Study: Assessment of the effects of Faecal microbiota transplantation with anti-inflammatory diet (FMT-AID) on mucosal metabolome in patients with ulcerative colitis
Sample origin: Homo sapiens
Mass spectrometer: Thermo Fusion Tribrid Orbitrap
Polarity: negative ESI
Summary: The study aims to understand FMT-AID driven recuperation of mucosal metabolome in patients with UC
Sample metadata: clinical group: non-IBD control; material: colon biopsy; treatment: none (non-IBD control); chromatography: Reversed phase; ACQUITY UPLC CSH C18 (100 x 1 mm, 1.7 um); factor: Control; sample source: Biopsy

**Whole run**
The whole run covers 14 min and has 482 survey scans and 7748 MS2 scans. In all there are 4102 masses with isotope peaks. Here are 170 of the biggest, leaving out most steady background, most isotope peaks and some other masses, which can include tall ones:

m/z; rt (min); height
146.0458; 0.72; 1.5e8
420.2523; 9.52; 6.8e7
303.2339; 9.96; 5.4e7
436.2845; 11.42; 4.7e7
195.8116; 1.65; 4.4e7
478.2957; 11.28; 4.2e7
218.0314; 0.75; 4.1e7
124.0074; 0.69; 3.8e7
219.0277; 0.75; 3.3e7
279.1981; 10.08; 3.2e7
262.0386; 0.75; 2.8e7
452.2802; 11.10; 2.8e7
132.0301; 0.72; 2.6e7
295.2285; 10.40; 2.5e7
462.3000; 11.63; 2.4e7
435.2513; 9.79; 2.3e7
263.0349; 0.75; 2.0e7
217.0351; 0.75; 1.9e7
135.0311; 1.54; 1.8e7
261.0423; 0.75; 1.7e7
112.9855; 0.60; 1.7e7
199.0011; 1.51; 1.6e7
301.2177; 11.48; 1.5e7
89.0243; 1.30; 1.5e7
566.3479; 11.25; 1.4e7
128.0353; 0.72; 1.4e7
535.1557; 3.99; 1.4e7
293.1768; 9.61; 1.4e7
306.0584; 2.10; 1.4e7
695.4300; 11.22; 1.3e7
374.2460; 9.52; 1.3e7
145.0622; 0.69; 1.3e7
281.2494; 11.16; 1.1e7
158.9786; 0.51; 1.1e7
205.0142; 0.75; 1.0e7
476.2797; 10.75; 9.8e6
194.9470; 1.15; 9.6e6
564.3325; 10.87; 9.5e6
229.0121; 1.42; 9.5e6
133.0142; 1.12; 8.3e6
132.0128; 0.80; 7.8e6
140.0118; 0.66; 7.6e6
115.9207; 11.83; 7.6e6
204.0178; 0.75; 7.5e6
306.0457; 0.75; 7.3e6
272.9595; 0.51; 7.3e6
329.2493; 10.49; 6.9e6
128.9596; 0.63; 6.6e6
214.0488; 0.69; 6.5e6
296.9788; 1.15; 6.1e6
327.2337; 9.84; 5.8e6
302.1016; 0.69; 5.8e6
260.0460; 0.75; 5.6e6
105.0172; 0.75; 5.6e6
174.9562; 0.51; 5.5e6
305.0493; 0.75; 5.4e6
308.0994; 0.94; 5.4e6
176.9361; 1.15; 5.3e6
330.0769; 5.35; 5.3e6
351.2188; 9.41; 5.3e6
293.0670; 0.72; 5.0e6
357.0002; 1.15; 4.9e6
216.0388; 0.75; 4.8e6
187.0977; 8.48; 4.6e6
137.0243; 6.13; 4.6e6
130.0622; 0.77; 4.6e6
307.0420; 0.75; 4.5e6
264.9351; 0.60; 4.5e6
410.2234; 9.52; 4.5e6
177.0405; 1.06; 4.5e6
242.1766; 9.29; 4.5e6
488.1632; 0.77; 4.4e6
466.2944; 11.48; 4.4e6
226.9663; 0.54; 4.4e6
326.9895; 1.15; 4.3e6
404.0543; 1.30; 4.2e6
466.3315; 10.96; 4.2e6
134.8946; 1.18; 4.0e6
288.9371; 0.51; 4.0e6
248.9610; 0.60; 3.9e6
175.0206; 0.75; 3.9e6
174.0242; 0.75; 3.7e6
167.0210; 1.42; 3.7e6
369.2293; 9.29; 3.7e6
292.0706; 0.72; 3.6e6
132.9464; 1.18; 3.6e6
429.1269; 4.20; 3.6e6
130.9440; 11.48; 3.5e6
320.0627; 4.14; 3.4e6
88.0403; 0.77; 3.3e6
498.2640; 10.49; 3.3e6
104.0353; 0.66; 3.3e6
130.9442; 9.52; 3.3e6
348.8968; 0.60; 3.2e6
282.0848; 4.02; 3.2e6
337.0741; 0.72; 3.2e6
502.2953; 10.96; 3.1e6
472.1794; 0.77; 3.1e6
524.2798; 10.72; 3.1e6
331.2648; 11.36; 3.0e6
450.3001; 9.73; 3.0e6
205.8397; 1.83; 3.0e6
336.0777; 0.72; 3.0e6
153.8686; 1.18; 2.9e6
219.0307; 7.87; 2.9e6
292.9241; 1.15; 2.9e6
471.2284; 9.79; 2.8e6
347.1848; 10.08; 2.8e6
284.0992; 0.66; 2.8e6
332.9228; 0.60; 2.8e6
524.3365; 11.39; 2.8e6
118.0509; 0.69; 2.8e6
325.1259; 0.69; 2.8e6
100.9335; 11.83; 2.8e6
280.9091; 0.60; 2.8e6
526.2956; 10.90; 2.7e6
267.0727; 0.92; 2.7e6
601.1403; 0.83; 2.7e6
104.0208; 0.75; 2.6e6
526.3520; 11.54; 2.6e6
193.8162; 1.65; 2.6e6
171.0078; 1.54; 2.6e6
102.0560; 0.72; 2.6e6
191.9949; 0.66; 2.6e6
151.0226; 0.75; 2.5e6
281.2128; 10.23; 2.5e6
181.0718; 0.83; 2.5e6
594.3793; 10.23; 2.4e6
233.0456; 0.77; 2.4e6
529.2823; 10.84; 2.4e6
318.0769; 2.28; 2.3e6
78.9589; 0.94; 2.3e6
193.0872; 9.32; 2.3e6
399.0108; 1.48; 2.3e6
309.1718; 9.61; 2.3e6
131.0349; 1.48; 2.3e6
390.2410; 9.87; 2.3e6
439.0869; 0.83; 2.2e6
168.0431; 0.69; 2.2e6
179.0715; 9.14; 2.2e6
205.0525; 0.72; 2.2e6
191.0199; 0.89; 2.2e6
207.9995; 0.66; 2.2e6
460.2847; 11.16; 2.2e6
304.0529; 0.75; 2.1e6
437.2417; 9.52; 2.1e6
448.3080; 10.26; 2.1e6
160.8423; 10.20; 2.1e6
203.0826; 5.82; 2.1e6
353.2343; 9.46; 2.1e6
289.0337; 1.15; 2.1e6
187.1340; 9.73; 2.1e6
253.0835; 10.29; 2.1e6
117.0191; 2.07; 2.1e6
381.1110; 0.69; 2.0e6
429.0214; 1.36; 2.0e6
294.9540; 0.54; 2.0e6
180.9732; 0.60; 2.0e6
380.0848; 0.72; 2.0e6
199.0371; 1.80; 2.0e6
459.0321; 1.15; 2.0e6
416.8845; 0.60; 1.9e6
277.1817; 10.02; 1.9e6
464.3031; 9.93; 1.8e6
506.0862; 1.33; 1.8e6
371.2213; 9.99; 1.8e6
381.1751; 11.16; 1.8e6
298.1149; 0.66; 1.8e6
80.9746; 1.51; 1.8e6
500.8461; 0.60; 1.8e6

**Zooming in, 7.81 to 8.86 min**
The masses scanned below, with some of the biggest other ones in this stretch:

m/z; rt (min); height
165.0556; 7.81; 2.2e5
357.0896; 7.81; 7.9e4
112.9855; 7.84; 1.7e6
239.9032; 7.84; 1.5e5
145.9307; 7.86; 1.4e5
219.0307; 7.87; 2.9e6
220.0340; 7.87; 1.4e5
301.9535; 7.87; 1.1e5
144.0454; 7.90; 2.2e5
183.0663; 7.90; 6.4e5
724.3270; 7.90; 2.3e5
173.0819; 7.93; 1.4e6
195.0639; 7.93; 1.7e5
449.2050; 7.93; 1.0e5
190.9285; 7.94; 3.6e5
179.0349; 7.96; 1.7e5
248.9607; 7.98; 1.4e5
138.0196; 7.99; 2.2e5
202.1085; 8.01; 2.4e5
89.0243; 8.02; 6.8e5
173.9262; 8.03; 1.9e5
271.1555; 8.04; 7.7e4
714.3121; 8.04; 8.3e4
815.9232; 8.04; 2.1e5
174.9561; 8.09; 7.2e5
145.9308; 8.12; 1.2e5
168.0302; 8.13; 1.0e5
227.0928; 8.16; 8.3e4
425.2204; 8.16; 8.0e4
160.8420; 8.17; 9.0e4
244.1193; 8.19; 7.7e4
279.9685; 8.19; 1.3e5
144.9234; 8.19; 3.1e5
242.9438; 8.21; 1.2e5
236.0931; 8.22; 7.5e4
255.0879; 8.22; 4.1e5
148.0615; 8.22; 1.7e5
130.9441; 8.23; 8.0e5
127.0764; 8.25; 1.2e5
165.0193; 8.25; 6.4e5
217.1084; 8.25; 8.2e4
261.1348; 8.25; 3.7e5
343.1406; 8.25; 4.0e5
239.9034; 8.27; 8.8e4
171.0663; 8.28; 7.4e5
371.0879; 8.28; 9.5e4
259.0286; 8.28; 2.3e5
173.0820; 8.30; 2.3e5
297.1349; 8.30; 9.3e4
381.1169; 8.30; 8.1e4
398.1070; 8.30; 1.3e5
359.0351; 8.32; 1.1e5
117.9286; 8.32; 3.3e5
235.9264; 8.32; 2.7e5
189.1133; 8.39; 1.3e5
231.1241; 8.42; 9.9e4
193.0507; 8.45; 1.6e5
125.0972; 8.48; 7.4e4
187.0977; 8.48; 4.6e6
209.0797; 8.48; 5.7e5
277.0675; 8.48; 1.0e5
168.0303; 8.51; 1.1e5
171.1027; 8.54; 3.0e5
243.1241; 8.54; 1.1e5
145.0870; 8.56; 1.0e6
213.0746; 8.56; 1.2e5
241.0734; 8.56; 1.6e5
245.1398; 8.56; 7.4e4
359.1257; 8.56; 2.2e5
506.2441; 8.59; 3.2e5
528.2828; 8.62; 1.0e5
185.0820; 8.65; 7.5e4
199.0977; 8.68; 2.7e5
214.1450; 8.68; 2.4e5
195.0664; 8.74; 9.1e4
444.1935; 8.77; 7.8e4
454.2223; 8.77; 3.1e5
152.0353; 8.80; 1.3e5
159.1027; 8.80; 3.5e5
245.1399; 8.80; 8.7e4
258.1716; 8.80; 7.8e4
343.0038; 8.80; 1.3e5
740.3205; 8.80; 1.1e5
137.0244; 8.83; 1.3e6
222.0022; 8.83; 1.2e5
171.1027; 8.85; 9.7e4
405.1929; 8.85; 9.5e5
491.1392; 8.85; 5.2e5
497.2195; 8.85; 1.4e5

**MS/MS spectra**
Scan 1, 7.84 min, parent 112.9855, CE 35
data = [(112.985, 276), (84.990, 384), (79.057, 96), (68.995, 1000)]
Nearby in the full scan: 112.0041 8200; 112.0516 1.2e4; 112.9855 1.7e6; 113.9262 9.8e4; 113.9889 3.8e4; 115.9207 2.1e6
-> Tentatively Trifluoroacetic acid, O=C(O)C(F)(F)F or a related isomer (C2HF3O2, [M-H]-). Likely class: Carboxylic acids and derivatives.
Assigned peaks:
  68.995: CF3- loss of CO2
  84.990: CF3O- loss of CO
  112.985: C2F3O2- (precursor)
Structure candidates for C2HF3O2 [M-H]-, most likely first:
  Trifluoroacetic acid, O=C(O)C(F)(F)F: 47%
  other: 53%

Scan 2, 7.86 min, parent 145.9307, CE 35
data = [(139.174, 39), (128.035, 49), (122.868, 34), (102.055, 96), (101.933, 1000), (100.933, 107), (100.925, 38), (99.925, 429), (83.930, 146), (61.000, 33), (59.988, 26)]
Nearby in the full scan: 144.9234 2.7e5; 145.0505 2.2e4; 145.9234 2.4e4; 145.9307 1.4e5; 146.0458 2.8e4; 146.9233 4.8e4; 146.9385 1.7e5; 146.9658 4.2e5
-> Reads as inorganic or metal-containing ion.

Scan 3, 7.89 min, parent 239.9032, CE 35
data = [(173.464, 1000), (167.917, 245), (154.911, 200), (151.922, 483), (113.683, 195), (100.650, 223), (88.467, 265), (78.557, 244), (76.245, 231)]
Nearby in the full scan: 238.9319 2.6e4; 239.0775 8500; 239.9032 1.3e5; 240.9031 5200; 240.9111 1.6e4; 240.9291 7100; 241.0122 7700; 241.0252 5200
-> Best ion formula, uncertain: C6HCl3NO3-. This scan alone may not settle the call. Some main peaks are unassigned, so the spectrum may be mixed.

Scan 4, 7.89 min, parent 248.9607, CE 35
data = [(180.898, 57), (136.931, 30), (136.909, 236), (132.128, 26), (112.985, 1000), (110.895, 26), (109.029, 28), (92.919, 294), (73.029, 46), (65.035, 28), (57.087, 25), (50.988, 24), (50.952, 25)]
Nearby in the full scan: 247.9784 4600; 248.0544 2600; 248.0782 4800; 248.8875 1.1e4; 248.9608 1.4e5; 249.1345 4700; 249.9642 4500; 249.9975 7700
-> Reads as inorganic or metal-containing ion. This scan alone may not settle the call.

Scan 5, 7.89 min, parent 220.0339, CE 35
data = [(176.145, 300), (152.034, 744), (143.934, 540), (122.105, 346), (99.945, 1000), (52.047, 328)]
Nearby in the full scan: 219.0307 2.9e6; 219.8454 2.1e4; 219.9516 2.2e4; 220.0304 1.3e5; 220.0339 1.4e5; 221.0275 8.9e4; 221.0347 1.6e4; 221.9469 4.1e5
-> Best ion formula, uncertain: C11H7O5-. What was isolated is the M+1 isotope of that ion. The spectrum may be mixed.

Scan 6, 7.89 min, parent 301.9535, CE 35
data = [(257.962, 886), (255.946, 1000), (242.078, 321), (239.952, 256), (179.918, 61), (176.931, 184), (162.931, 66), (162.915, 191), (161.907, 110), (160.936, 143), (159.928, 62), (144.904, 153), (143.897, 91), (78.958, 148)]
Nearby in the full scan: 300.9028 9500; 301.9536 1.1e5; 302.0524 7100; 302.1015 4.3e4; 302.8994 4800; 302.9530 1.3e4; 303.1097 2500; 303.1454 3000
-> Neutral losses: CO2 to 257.962, CH2O2 to 255.946.

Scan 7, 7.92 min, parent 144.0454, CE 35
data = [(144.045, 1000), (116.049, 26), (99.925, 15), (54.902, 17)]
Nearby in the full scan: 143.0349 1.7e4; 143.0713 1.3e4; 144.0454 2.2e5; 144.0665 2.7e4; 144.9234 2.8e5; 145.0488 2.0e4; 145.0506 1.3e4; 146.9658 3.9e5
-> Ion C9H6NO-, likely [M-H]- of C9H7NO; structure open.

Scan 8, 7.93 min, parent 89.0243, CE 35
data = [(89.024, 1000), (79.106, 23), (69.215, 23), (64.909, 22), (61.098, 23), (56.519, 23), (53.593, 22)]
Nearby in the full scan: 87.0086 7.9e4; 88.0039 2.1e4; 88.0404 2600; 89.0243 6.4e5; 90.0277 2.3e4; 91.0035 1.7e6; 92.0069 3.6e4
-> Ion formula C3H5O3-; adduct and structure open. This scan alone may not settle the call.

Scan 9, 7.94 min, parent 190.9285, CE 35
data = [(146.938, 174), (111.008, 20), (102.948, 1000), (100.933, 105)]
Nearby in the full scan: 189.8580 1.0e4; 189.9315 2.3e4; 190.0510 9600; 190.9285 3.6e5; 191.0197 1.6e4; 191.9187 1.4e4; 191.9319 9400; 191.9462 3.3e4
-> Reads as inorganic or metal-containing ion.

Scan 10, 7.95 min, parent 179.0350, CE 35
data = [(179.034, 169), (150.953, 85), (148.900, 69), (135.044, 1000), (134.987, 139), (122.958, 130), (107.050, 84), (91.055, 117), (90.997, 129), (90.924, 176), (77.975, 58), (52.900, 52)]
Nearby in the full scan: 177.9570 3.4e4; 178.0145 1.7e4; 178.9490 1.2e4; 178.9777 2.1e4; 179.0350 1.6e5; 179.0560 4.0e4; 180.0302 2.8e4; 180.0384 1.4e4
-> Ion C9H7O4-, likely [M-H]- of C9H8O4; structure open.
Assigned peaks:
  91.055: C7H7- loss of C2O4
  107.050: C7H7O- loss of C2O3
  135.044: C8H7O2- loss of CO2
  179.034: C9H7O4- (precursor)

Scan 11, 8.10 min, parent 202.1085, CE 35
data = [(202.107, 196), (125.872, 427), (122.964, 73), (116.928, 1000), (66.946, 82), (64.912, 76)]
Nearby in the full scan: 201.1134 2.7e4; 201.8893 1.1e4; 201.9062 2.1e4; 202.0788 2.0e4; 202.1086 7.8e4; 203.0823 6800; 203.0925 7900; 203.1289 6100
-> Best ion formula, uncertain: C9H16NO4-. Some main peaks are unassigned, so the spectrum may be mixed.

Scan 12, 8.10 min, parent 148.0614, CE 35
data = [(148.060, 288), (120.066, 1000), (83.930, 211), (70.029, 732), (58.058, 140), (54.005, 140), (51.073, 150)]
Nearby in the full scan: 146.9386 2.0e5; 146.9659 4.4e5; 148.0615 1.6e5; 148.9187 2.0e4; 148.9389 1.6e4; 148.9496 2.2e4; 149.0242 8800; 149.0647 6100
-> Best ion formula, uncertain: C5H10NO4-. This scan alone may not settle the call.
Assigned peaks:
  70.029: C3H4NO- loss of C2H6O3
  120.066: C4H10NO3- loss of CO
  148.060: C5H10NO4- (precursor)

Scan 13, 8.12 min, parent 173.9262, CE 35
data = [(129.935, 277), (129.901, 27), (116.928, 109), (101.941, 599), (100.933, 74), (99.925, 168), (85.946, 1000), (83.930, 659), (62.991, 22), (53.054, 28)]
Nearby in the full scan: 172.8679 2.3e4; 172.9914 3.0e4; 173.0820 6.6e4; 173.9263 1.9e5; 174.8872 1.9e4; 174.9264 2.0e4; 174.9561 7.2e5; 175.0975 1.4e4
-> Reads as inorganic or metal-containing ion.

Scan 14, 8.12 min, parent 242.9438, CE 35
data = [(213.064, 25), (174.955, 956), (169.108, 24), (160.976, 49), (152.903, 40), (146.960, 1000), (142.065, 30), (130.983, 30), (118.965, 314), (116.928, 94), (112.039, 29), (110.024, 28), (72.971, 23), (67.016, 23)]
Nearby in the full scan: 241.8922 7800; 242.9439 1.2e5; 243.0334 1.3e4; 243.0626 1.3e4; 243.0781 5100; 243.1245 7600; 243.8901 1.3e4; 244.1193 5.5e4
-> Reads as inorganic or metal-containing ion. This scan alone may not settle the call.

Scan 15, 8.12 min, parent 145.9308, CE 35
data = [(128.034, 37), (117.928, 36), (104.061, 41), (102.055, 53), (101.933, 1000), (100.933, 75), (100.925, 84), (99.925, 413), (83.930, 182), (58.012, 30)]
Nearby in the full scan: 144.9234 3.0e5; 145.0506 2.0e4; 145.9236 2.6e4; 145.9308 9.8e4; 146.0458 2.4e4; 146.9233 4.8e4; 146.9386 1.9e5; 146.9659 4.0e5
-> Reads as inorganic or metal-containing ion.

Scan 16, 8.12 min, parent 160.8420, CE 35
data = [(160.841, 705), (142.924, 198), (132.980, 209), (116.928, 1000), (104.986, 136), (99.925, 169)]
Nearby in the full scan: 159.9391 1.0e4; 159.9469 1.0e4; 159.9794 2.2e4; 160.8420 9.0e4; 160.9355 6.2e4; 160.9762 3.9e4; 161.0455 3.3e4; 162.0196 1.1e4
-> Reads as inorganic or metal-containing ion. The spectrum may be mixed.

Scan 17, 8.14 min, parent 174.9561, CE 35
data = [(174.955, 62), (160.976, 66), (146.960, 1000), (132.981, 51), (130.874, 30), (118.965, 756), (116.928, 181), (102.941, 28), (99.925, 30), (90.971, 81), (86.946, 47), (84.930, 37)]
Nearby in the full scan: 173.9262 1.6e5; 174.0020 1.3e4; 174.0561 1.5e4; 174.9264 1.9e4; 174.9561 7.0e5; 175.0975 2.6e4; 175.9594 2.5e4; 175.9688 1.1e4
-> Likely calcium adduct ion: CaC3H3O6-.

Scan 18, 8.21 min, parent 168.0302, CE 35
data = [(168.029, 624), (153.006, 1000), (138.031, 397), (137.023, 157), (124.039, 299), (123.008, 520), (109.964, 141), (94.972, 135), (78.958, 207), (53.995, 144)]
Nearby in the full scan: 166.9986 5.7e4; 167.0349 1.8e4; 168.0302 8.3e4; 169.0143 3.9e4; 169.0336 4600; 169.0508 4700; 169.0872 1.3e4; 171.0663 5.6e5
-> Best ion formula, uncertain: C7H6NO4-.
Assigned peaks:
  124.039: C6H6NO2- loss of CO2
  168.029: C7H6NO4- (precursor)

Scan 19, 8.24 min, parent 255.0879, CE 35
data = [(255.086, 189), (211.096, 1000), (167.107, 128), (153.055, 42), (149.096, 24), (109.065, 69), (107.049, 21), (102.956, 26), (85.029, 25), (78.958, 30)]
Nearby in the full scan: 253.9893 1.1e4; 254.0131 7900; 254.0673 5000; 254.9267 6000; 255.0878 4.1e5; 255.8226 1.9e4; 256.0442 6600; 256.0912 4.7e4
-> Ion C12H15O6-, likely [M-H]- of C12H16O6; structure open.
Assigned peaks:
  109.065: C7H9O-
  153.055: C8H9O3-
  167.107: C10H15O2- loss of C2O4
  211.096: C11H15O4- loss of CO2
  255.086: C12H15O6- (precursor)

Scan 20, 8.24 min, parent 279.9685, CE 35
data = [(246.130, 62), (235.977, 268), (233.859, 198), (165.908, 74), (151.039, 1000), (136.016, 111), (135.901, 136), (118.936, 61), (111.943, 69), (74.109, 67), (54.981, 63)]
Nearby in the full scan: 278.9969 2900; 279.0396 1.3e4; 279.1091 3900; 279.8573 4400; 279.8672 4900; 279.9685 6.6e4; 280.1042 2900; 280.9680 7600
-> Neutral losses: CO2 to 235.977. Formula candidates: C8H7ClNO6S-, score 0.18.

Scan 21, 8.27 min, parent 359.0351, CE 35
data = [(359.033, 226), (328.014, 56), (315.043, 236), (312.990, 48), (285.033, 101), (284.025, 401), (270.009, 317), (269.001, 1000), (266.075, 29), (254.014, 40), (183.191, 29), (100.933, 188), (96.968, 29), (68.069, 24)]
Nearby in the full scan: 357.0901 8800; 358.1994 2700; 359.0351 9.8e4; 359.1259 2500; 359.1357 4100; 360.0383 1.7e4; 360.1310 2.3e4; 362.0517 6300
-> Neutral losses: CO2 to 315.043, C2H2O3 to 285.033. Formula candidates: C16H11N2O6S-, score 0.74. If right, neutral C16H12N2O6S, [M-H]-. Under C16H11N2O6S-: assigned product ions: 315.043 C15H11N2O4S-, 285.033 C14H9N2O3S-.

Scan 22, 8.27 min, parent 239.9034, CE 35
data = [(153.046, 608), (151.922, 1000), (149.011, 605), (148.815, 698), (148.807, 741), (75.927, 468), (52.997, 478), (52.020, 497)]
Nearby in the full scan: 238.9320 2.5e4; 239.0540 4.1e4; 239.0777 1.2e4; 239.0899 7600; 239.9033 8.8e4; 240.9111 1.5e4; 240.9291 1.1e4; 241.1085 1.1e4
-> Best ion formula, uncertain: C6HCl3NO3-. This scan alone may not settle the call. Some main peaks are unassigned, so the spectrum may be mixed.

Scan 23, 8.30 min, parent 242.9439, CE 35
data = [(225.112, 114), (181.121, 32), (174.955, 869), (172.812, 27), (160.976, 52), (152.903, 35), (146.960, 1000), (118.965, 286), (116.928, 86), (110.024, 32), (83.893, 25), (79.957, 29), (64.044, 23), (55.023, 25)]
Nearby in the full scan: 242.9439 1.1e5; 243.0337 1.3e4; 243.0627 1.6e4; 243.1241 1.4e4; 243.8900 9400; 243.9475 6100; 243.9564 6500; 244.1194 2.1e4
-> Reads as inorganic or metal-containing ion. This scan alone may not settle the call.

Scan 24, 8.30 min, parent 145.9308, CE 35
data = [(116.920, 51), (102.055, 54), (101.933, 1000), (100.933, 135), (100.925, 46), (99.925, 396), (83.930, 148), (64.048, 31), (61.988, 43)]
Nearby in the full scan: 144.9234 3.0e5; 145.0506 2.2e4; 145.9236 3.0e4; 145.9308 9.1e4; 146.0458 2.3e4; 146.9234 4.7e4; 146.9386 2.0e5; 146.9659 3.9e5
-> Reads as inorganic or metal-containing ion.

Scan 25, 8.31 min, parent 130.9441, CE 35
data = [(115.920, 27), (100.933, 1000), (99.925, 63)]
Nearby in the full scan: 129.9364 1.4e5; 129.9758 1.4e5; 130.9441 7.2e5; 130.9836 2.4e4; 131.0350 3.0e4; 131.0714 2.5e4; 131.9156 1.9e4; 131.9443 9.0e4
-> Reads as inorganic or metal-containing ion.

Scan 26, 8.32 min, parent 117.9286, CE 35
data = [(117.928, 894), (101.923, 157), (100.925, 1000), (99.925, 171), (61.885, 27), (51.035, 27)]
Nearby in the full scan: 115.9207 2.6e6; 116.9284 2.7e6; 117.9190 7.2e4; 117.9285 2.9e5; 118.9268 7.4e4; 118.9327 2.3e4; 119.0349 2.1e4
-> Reads as inorganic or metal-containing ion. This scan alone may not settle the call.

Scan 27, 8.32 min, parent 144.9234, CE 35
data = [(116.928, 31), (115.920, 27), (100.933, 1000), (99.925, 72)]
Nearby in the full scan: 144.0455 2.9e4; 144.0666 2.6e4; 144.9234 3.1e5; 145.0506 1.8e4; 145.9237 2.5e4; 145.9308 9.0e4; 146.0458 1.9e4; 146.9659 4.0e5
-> Reads as inorganic or metal-containing ion.

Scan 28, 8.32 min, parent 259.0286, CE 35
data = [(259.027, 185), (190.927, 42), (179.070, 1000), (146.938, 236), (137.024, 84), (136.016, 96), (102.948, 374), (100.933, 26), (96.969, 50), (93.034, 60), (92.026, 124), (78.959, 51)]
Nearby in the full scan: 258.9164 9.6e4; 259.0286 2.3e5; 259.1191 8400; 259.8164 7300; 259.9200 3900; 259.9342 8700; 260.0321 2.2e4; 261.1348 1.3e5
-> Likely propyl 4-hydroxybenzoate sulfate, CCCOC(=O)c1ccc(OS(=O)(=O)O)cc1 (C10H12O6S, [M-H]-).
Assigned peaks:
  92.026: C6H4O-•
  93.034: C6H5O-
  137.024: C7H5O3-
  179.070: C10H11O3- from *Oc1ccc(C(=O)OCCC)cc1
  259.027: C10H11O6S- (precursor)
Structure candidates for C10H12O6S [M-H]-, most likely first:
  propyl 4-hydroxybenzoate sulfate, CCCOC(=O)c1ccc(OS(=O)(=O)O)cc1: 76%
  other: 24%

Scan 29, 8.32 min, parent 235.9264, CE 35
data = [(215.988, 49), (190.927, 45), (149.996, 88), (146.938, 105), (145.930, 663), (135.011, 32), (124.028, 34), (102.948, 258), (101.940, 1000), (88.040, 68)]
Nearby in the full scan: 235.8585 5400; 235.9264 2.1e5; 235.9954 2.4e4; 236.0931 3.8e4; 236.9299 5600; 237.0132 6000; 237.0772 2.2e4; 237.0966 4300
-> Reads as inorganic or metal-containing ion.

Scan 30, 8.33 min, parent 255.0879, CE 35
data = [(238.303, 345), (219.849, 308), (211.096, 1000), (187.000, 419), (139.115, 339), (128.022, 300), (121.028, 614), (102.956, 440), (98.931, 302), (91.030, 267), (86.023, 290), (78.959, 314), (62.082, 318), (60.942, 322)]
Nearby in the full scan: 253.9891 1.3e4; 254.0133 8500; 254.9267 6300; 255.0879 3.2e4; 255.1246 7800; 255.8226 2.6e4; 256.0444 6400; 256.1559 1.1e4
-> Best ion formula, uncertain: C12H15O6-. Some main peaks are unassigned, so the spectrum may be mixed. The spectrum may be mixed.

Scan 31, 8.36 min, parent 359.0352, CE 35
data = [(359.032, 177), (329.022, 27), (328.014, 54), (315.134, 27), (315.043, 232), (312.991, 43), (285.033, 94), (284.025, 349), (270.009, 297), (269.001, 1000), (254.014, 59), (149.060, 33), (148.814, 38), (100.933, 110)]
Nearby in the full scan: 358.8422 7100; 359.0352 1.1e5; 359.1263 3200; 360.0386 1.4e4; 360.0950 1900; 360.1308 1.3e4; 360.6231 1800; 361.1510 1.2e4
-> Neutral losses: CO2 to 315.043. Formula candidates: C16H11N2O6S-, score 0.85. If right, neutral C16H12N2O6S, [M-H]-. Under C16H11N2O6S-: fragments: 315.043 C15H11N2O4S-, 285.033 C14H9N2O3S-.

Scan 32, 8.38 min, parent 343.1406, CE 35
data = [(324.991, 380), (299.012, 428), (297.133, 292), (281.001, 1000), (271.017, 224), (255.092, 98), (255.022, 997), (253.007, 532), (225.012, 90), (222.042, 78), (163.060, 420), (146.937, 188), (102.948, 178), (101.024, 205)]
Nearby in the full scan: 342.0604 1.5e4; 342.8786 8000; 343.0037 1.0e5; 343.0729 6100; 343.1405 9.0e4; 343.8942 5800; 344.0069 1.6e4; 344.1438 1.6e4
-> Best ion formula, uncertain: C16H23O8-. Some main peaks are unassigned, so the spectrum may be mixed. The spectrum may be mixed.

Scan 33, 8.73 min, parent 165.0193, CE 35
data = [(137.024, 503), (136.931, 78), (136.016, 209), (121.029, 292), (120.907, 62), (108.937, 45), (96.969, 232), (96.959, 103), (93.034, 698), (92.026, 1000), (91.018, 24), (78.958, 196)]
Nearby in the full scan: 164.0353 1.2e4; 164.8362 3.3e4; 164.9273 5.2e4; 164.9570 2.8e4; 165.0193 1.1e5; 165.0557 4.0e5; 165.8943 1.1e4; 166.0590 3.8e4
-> Ion C8H5O4-, likely [M-H]- of C8H6O4; structure open.
Assigned peaks:
  92.026: C6H4O-•
  93.034: C6H5O- loss of C2O3
  121.029: C7H5O2- loss of CO2
  136.016: C7H4O3-•
  137.024: C7H5O3- loss of CO
Structure candidates for C8H6O4 [M-H]-, most likely first:
  4-Hydroxyphenylglyoxylic acid, O=C(O)C(=O)c1ccc(O)cc1: 24%
  2-(3-hydroxyphenyl)-2-oxoacetic acid, O=C(O)C(=O)c1cccc(O)c1: 9%
  other: 67%

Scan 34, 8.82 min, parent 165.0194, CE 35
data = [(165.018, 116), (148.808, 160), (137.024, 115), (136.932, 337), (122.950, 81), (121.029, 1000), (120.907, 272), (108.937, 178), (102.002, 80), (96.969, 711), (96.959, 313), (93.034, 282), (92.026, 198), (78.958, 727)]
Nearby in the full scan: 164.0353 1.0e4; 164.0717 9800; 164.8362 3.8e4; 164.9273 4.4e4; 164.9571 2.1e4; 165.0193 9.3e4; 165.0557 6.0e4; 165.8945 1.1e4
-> Best ion formula, uncertain: C8H5O4-. Some main peaks are unassigned, so the spectrum may be mixed. The spectrum may be mixed.

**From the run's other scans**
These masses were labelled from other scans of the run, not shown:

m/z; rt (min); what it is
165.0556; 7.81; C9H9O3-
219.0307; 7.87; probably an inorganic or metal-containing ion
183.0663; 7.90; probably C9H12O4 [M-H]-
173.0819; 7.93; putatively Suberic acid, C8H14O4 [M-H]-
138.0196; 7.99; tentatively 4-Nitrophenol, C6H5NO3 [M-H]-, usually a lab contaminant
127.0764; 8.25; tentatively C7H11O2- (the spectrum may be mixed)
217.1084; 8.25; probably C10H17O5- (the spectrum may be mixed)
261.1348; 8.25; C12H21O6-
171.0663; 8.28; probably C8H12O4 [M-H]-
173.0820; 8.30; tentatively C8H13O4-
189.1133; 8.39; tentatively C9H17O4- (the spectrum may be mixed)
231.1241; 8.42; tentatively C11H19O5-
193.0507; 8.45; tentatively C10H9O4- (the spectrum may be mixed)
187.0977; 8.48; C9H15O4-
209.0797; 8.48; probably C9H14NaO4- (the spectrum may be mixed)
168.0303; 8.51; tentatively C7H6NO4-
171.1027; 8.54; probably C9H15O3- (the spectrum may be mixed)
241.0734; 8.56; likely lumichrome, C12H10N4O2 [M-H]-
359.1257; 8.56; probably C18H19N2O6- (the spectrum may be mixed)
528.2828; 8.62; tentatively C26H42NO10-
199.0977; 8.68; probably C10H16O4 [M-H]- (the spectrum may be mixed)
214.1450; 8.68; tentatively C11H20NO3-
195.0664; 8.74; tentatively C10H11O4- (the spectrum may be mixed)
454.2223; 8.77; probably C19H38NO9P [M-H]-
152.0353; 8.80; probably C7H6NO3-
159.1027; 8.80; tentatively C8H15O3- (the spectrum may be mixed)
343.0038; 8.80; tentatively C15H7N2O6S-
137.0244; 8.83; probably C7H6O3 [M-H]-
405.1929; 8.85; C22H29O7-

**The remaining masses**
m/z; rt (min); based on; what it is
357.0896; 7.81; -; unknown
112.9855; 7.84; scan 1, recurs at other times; tentatively Trifluoroacetic acid or an isomer, C2HF3O2 [M-H]-, usually a lab contaminant (perhaps background, or a peak's tail)
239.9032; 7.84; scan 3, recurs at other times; tentatively C6HCl3NO3- (the spectrum may be mixed) (perhaps background, or a peak's tail)
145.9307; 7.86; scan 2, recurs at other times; probably an inorganic or metal-containing ion (perhaps background, or a peak's tail)
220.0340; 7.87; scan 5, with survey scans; probably an isotope peak of 219.0307
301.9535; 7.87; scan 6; unknown
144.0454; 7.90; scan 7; probably C9H7NO [M-H]-
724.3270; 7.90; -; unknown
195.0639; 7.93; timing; probably [M+Na-2H]- of the molecule that gives 173.0819 (putatively Suberic acid)
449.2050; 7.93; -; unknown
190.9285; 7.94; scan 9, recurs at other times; probably an inorganic or metal-containing ion (perhaps background, or a peak's tail)
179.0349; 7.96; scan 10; probably C9H8O4 [M-H]-
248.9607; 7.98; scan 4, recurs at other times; probably an inorganic or metal-containing ion (perhaps background, or a peak's tail)
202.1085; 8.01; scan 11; tentatively C9H16NO4- (the spectrum may be mixed)
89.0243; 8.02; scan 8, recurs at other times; probably C3H5O3- (perhaps background, or a peak's tail)
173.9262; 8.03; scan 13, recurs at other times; probably an inorganic or metal-containing ion (perhaps background, or a peak's tail)
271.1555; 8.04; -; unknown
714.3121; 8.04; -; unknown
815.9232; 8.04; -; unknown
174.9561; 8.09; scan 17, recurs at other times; probably a calcium adduct ion (perhaps background, or a peak's tail)
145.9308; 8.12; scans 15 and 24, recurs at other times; probably an inorganic or metal-containing ion (perhaps background, or a peak's tail)
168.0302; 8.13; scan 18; tentatively C7H6NO4-
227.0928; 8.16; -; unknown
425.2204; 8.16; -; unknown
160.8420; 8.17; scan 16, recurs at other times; probably an inorganic or metal-containing ion (perhaps background, or a peak's tail)
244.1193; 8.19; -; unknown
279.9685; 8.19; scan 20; unknown
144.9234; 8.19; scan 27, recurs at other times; probably an inorganic or metal-containing ion (perhaps background, or a peak's tail)
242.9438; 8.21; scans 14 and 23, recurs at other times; probably an inorganic or metal-containing ion (perhaps background, or a peak's tail)
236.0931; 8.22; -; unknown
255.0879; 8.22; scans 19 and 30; probably C12H16O6 [M-H]-
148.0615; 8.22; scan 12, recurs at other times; tentatively C5H10NO4- (perhaps background, or a peak's tail)
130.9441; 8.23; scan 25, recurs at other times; probably an inorganic or metal-containing ion (perhaps background, or a peak's tail)
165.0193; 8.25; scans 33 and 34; probably C8H6O4 [M-H]-
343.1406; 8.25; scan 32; tentatively C16H23O8- (the spectrum may be mixed)
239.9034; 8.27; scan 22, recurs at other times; tentatively C6HCl3NO3- (the spectrum may be mixed) (perhaps background, or a peak's tail)
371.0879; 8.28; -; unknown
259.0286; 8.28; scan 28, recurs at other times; likely propyl 4-hydroxybenzoate sulfate, C10H12O6S [M-H]- (perhaps background, or a peak's tail)
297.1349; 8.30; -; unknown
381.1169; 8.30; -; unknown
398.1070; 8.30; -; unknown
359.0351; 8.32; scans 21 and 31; unknown
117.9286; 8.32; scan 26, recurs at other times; probably an inorganic or metal-containing ion (perhaps background, or a peak's tail)
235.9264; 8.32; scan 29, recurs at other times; probably an inorganic or metal-containing ion (perhaps background, or a peak's tail)
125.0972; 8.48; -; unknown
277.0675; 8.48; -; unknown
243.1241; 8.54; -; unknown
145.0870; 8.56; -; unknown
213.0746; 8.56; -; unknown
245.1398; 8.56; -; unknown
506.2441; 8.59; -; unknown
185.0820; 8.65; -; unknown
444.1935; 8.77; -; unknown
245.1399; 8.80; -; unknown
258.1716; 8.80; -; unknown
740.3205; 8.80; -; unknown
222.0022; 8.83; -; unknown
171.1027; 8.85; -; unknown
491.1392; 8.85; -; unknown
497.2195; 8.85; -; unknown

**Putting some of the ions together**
- At 7.93 min, 2 masses probably come from one molecule, putatively Suberic acid (C8H14O4): 173.0819 [M-H]- and 195.0639 [M+Na-2H]-.